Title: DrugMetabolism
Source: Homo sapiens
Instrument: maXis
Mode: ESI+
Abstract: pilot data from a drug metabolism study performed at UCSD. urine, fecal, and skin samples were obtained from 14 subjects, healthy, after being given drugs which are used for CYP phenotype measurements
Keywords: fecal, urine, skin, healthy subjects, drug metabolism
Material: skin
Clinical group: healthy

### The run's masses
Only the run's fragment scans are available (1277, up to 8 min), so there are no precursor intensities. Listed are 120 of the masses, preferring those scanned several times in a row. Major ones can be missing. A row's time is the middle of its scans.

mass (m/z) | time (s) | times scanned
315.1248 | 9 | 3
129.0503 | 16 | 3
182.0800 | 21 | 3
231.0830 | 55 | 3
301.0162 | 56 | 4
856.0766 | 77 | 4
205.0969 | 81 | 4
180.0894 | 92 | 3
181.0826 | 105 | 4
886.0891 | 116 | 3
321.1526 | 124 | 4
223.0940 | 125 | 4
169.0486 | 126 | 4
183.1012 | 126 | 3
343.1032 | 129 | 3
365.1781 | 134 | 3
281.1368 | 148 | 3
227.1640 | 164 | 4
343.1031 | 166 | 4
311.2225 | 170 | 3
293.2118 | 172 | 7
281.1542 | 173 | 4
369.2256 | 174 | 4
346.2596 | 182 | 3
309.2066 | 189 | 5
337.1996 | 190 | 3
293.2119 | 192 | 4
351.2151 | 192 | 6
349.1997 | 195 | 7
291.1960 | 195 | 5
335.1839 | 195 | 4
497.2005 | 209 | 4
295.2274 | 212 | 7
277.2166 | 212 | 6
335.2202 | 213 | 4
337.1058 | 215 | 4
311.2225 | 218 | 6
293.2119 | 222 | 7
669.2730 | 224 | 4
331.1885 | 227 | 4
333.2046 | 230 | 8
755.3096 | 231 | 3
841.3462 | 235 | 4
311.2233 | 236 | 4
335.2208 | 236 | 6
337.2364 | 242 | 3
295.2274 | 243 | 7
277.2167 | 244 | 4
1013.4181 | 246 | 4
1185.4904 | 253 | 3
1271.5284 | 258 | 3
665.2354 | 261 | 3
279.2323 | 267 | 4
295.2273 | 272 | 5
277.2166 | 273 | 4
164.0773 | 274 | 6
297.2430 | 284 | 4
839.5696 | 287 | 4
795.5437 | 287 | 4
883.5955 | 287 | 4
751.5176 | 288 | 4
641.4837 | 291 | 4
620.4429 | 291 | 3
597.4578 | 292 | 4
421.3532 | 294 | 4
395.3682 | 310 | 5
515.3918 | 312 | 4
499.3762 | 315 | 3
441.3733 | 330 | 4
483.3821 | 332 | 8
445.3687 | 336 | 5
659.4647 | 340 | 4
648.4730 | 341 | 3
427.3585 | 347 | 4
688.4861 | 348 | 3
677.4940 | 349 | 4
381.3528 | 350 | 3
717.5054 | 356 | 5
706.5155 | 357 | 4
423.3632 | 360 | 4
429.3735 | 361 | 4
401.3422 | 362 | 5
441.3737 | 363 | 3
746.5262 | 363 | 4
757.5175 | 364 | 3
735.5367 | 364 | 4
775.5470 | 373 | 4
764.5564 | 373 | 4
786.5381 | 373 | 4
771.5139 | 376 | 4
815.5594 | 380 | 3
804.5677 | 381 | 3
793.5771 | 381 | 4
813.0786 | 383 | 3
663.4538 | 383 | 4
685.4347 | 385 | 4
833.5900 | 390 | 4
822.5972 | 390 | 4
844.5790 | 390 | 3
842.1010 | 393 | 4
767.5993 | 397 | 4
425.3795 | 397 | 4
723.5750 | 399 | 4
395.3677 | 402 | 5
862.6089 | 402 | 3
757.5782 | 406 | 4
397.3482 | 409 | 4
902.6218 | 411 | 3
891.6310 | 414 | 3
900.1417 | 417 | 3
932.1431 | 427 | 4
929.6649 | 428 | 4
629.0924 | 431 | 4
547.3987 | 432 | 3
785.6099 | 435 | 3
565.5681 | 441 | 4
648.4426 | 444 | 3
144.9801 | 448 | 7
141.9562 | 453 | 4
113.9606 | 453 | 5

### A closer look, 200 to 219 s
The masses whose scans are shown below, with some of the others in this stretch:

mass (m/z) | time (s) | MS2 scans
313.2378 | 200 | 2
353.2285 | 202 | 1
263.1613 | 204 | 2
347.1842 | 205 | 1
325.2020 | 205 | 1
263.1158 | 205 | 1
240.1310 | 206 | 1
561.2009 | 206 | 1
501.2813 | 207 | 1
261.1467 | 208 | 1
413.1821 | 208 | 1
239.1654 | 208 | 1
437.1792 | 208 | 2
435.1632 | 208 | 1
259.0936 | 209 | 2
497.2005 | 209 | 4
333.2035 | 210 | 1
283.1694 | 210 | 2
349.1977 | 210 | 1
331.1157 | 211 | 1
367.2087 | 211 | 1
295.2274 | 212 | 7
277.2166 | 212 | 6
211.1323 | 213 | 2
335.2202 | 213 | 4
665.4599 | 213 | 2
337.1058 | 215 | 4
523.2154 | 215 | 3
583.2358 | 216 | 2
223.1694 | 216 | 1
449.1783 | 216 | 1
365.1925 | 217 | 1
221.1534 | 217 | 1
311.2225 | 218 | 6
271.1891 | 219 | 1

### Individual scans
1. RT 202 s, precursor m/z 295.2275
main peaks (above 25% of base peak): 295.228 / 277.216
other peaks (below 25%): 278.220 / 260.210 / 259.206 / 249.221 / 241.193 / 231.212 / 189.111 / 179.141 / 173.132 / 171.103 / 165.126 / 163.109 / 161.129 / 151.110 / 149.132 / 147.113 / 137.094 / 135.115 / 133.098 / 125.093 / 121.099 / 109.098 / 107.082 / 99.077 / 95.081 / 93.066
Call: Ion formula C18H31O3+; adduct and structure open. (p = 1.00).
Peak assignments:
  295.228 precursor
  277.216 C18H29O2+ (loss of H2O)
  259.206 C18H27O+ (loss of 2 H2O)
  249.221 C17H29O+ (loss of CH2O2)
  241.193 C18H25+ (loss of 3 H2O)
  231.212 C17H27+ (loss of CH2O2 + H2O)
  179.141 C12H19O+ (loss of C6H12O2)
  165.126 C11H17O+ (loss of C7H14O2)
  151.110 C10H15O+ (loss of C8H16O2)
  149.132 C11H17+ (loss of C7H14O3)
  137.094 C9H13O+ (loss of C9H18O2)
  135.115 C10H15+ (loss of C8H16O3)

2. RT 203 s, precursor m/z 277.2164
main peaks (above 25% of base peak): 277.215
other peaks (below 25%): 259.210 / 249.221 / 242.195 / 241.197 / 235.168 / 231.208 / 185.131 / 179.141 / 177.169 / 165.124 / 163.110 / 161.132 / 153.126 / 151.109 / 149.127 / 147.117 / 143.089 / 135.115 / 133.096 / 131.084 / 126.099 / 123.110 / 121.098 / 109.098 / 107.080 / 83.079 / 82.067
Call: Ion formula C18H29O2+; adduct and structure open.

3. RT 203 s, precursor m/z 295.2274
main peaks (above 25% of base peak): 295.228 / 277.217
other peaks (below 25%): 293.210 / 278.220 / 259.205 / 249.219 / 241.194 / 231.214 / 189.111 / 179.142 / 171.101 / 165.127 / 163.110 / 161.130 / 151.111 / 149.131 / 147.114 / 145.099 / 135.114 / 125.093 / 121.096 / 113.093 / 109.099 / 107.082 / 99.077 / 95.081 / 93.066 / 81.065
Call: Ion formula C18H31O3+; adduct and structure open. (p = 1.00).
Peak assignments:
  295.228 precursor
  277.217 C18H29O2+ (loss of H2O)
  259.205 C18H27O+ (loss of 2 H2O)
  249.219 C17H29O+ (loss of CH2O2)
  241.194 C18H25+ (loss of 3 H2O)
  179.142 C12H19O+ (loss of C6H12O2)
  171.101 C9H15O3+ (loss of C9H16)
  165.127 C11H17O+ (loss of C7H14O2)
  163.110 C11H15O+ (loss of C7H16O2)
  151.111 C10H15O+ (loss of C8H16O2)
  149.131 C11H17+ (loss of C7H14O3)
  145.099 C11H13+

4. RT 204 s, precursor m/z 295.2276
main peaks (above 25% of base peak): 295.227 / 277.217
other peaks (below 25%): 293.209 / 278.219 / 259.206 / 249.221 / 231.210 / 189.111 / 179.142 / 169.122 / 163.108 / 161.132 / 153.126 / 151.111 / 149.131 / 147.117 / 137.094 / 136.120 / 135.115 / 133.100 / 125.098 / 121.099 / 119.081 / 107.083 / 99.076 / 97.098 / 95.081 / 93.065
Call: Ion formula C18H31O3+; adduct and structure open. (p = 1.00).
Peak assignments:
  295.227 precursor
  277.217 C18H29O2+ (loss of H2O)
  259.206 C18H27O+ (loss of 2 H2O)
  249.221 C17H29O+ (loss of CH2O2)
  231.210 C17H27+ (loss of CH2O2 + H2O)
  179.142 C12H19O+ (loss of C6H12O2)
  169.122 C10H17O2+ (loss of C8H14O)
  161.132 C12H17+ (loss of C6H14O3)
  153.126 C10H17O+ (loss of C8H14O2)
  151.111 C10H15O+ (loss of C8H16O2)
  149.131 C11H17+ (loss of C7H14O3)
  147.117 C11H15+ (loss of C7H16O3)
  137.094 C9H13O+ (loss of C9H18O2)
  135.115 C10H15+ (loss of C8H16O3)
  133.100 C10H13+ (loss of C8H18O3)
  121.099 C9H13+ (loss of C9H18O3)

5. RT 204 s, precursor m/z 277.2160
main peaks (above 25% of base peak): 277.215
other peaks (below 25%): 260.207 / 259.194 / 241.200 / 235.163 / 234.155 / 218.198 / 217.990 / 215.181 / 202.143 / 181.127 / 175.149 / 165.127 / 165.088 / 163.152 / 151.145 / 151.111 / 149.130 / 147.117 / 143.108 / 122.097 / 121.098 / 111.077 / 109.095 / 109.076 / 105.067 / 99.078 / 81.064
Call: Best ion formula, uncertain: C18H29O2+. A better scan would help confirm this.

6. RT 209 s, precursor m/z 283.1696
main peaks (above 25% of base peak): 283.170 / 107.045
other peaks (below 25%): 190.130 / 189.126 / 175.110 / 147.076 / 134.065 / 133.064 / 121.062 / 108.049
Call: Best ion formula, uncertain: C19H23O2+. A better scan would help confirm this. Some main peaks are unassigned, so the spectrum may be mixed.

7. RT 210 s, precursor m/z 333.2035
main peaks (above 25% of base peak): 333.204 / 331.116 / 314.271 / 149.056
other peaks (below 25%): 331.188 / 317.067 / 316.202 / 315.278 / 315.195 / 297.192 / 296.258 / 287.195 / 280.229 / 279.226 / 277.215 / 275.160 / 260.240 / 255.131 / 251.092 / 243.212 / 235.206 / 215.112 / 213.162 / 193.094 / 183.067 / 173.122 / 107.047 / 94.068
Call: Best ion formula, uncertain: C20H29O4+. A better scan would help confirm this. Some main peaks are unassigned, so the spectrum may be mixed.

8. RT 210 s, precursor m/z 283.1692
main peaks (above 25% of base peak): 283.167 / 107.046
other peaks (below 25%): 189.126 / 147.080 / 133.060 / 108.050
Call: Best ion formula, uncertain: C19H23O2+. A better scan would help confirm this. Some main peaks are unassigned, so the spectrum may be mixed.

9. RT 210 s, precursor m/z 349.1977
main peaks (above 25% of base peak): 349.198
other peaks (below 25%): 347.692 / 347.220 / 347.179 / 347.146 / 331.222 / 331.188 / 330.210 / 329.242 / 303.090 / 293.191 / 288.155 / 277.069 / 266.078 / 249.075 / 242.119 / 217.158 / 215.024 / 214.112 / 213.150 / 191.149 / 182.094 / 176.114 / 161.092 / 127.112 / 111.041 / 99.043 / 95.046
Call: Losses from the precursor: H2O to 331.188. Ranked ion formulas (unconfirmed): C15H29N2O7+ 0.36. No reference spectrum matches.

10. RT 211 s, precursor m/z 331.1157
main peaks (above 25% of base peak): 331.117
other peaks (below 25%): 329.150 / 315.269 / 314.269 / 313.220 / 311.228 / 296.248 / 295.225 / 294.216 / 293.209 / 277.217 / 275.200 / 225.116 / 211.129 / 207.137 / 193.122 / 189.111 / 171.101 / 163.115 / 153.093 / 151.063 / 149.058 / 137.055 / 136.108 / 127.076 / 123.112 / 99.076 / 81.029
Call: Best ion formula, uncertain: C18H19O6+. A better scan would help confirm this.

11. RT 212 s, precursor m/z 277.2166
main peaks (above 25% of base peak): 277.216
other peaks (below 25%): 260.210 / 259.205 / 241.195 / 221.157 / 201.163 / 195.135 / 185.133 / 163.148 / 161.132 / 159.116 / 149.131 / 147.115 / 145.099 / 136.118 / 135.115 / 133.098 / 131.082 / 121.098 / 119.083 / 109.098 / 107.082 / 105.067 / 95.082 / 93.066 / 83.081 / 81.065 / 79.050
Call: Ion formula C18H29O2+; adduct and structure open. (p = 1.00).
Peak assignments:
  277.216 precursor
  259.205 C18H27O+ (loss of H2O)
  241.195 C18H25+ (loss of 2 H2O)
  201.163 C15H21+ (loss of C3H8O2)
  195.135 C12H19O2+ (loss of C6H10)
  163.148 C12H19+ (loss of C6H10O2)
  161.132 C12H17+ (loss of C6H12O2)
  159.116 C12H15+ (loss of C6H14O2)
  149.131 C11H17+ (loss of C7H12O2)
  147.115 C11H15+ (loss of C7H14O2)
  145.099 C11H13+ (loss of C7H16O2)
  135.115 C10H15+ (loss of C8H14O2)

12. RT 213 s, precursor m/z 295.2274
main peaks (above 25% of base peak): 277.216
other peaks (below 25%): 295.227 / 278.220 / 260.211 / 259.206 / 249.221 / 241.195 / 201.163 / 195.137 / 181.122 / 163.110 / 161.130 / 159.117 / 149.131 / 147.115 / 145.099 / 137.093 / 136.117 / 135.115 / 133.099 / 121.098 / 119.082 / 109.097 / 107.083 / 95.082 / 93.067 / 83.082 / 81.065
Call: Ion formula C18H31O3+; adduct and structure open. (p = 1.00).
Peak assignments:
  295.227 precursor
  277.216 C18H29O2+ (loss of H2O)
  259.206 C18H27O+ (loss of 2 H2O)
  241.195 C18H25+ (loss of 3 H2O)
  201.163 C15H21+
  195.137 C12H19O2+ (loss of C6H12O)
  181.122 C11H17O2+ (loss of C7H14O)
  161.130 C12H17+ (loss of C6H14O3)
  159.117 C12H15+
  149.131 C11H17+ (loss of C7H14O3)
  147.115 C11H15+ (loss of C7H16O3)
  135.115 C10H15+ (loss of C8H16O3)
  133.099 C10H13+ (loss of C8H18O3)

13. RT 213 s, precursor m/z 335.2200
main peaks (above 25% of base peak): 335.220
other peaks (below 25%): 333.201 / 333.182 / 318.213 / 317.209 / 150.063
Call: Ion formula C20H31O4+; adduct and structure open. A better scan would help confirm this. (p = 0.91).
Peak assignments:
  335.220 precursor
  317.209 C20H29O3+ (loss of H2O)

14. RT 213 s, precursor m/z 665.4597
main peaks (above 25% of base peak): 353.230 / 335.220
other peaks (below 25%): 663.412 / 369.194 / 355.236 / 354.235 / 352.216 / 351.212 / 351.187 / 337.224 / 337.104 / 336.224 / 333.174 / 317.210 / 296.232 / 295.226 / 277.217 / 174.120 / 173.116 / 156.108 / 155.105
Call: Ion C36H66NaO9+, likely [M+Na]+ of C36H66O9; structure open. (p = 0.89). Likely class: Fatty Acyls.
Peak assignments:
  173.116 C9H17O3+

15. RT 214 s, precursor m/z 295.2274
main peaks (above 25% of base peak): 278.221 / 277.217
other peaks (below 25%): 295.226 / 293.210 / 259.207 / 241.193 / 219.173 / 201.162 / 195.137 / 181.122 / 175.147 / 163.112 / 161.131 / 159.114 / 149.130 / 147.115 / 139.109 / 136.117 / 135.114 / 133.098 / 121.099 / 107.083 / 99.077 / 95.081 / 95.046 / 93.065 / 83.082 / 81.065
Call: Ion formula C18H31O3+; adduct and structure open. (p = 1.00).
Peak assignments:
  295.226 precursor
  277.217 C18H29O2+ (loss of H2O)
  259.207 C18H27O+ (loss of 2 H2O)
  241.193 C18H25+ (loss of 3 H2O)
  201.162 C15H21+
  195.137 C12H19O2+ (loss of C6H12O)
  181.122 C11H17O2+ (loss of C7H14O)
  163.112 C11H15O+ (loss of C7H16O2)
  161.131 C12H17+ (loss of C6H14O3)
  147.115 C11H15+ (loss of C7H16O3)

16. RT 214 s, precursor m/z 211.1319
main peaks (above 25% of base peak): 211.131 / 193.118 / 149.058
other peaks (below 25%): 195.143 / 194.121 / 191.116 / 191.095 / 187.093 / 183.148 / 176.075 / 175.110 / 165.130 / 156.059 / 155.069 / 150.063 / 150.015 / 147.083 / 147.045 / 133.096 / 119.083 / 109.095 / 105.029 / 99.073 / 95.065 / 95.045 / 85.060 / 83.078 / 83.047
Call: Ion C12H19O3+, likely [M+H]+ of C12H18O3; structure open. A better scan would help confirm this. (p = 0.79).
Peak assignments:
  211.131 precursor
  175.110 C12H15O+ (loss of 2 H2O)
  155.069 C8H11O3+ (loss of C4H8)
  149.058 C9H9O2+

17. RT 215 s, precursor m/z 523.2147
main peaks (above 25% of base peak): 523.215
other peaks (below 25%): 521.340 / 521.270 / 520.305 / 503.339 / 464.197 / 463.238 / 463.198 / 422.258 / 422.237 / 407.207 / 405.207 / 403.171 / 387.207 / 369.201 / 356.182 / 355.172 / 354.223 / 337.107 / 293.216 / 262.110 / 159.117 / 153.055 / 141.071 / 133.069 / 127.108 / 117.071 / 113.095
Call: Best ion formula, uncertain: C24H36NaO11+.

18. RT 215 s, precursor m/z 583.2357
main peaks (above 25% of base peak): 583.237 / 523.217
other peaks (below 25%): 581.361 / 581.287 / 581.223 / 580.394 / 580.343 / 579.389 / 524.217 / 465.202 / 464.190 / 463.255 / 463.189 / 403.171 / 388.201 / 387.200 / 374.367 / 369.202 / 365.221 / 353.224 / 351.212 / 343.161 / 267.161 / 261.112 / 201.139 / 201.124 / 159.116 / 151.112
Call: Best ion formula, uncertain: C26H40NaO13+. (p = 0.58).
Peak assignments:
  583.237 precursor
  463.255 C22H39O10+ (loss of C4HNaO3)
  463.189 C22H32NaO9+ (loss of C4H8O4)
  403.171 C20H28NaO7+ (loss of C6H12O6)
  343.161 C13H27O10+
  267.161 C15H23O4+
  261.112 C15H17O4+
  201.124 C12H18NaO+
  159.116 C12H15+
  151.112 C10H15O+

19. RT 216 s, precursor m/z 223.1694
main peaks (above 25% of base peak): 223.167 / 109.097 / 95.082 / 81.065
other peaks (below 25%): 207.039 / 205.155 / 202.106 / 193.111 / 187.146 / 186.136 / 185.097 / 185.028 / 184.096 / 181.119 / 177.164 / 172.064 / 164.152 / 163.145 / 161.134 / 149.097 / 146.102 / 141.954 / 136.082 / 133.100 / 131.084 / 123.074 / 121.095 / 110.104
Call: Best ion formula, uncertain: C14H23O2+. Some main peaks are unassigned, so the spectrum may be mixed.

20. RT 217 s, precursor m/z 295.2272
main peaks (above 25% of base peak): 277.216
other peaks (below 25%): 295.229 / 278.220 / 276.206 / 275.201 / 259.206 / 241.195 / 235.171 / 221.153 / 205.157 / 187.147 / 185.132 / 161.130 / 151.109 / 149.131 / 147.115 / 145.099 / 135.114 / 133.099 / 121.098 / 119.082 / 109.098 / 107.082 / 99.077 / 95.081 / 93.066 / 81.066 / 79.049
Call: Ion formula C18H31O3+; adduct and structure open. (p = 1.00).
Peak assignments:
  277.216 C18H29O2+ (loss of H2O)
  259.206 C18H27O+ (loss of 2 H2O)
  241.195 C18H25+ (loss of 3 H2O)
  221.153 C14H21O2+ (loss of C4H10O)
  205.157 C14H21O+ (loss of C4H10O2)
  149.131 C11H17+ (loss of C7H14O3)
  147.115 C11H15+ (loss of C7H16O3)
  145.099 C11H13+
  133.099 C10H13+ (loss of C8H18O3)

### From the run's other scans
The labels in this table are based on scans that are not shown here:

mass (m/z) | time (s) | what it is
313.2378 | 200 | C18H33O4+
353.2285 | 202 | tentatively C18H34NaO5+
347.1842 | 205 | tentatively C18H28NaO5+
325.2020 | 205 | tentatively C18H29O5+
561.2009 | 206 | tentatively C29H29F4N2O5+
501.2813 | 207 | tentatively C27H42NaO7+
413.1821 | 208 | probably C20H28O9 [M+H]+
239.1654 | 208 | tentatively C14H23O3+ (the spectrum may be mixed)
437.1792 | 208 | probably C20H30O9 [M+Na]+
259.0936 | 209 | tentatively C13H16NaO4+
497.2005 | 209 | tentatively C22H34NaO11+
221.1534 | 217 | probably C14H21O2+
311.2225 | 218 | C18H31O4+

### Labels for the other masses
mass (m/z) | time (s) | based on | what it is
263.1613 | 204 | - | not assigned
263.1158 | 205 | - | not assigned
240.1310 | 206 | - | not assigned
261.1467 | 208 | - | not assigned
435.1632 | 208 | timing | probably [M+Na]+ of the molecule that gives 413.1821 (C20H28O9)
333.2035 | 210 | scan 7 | tentatively C20H29O4+ (the spectrum may be mixed)
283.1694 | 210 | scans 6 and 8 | tentatively C19H23O2+ (the spectrum may be mixed)
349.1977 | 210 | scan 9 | not assigned
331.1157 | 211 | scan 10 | tentatively C18H19O6+
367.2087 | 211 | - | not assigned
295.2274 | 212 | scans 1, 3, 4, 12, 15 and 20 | C18H31O3+
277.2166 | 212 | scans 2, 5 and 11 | probably C18H29O2+
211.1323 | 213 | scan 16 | probably C12H18O3 [M+H]+
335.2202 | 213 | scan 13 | probably C20H31O4+
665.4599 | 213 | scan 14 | probably C36H66O9 [M+Na]+
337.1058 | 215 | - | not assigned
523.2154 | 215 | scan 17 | tentatively C24H36NaO11+
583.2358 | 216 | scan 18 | tentatively C26H40NaO13+
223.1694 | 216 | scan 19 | tentatively C14H23O2+ (the spectrum may be mixed)
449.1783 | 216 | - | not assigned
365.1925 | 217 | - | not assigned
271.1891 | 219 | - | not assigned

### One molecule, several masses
- At 208 s, 2 masses probably come from one molecule, C20H28O9: 413.1821 [M+H]+ and 435.1632 [M+Na]+.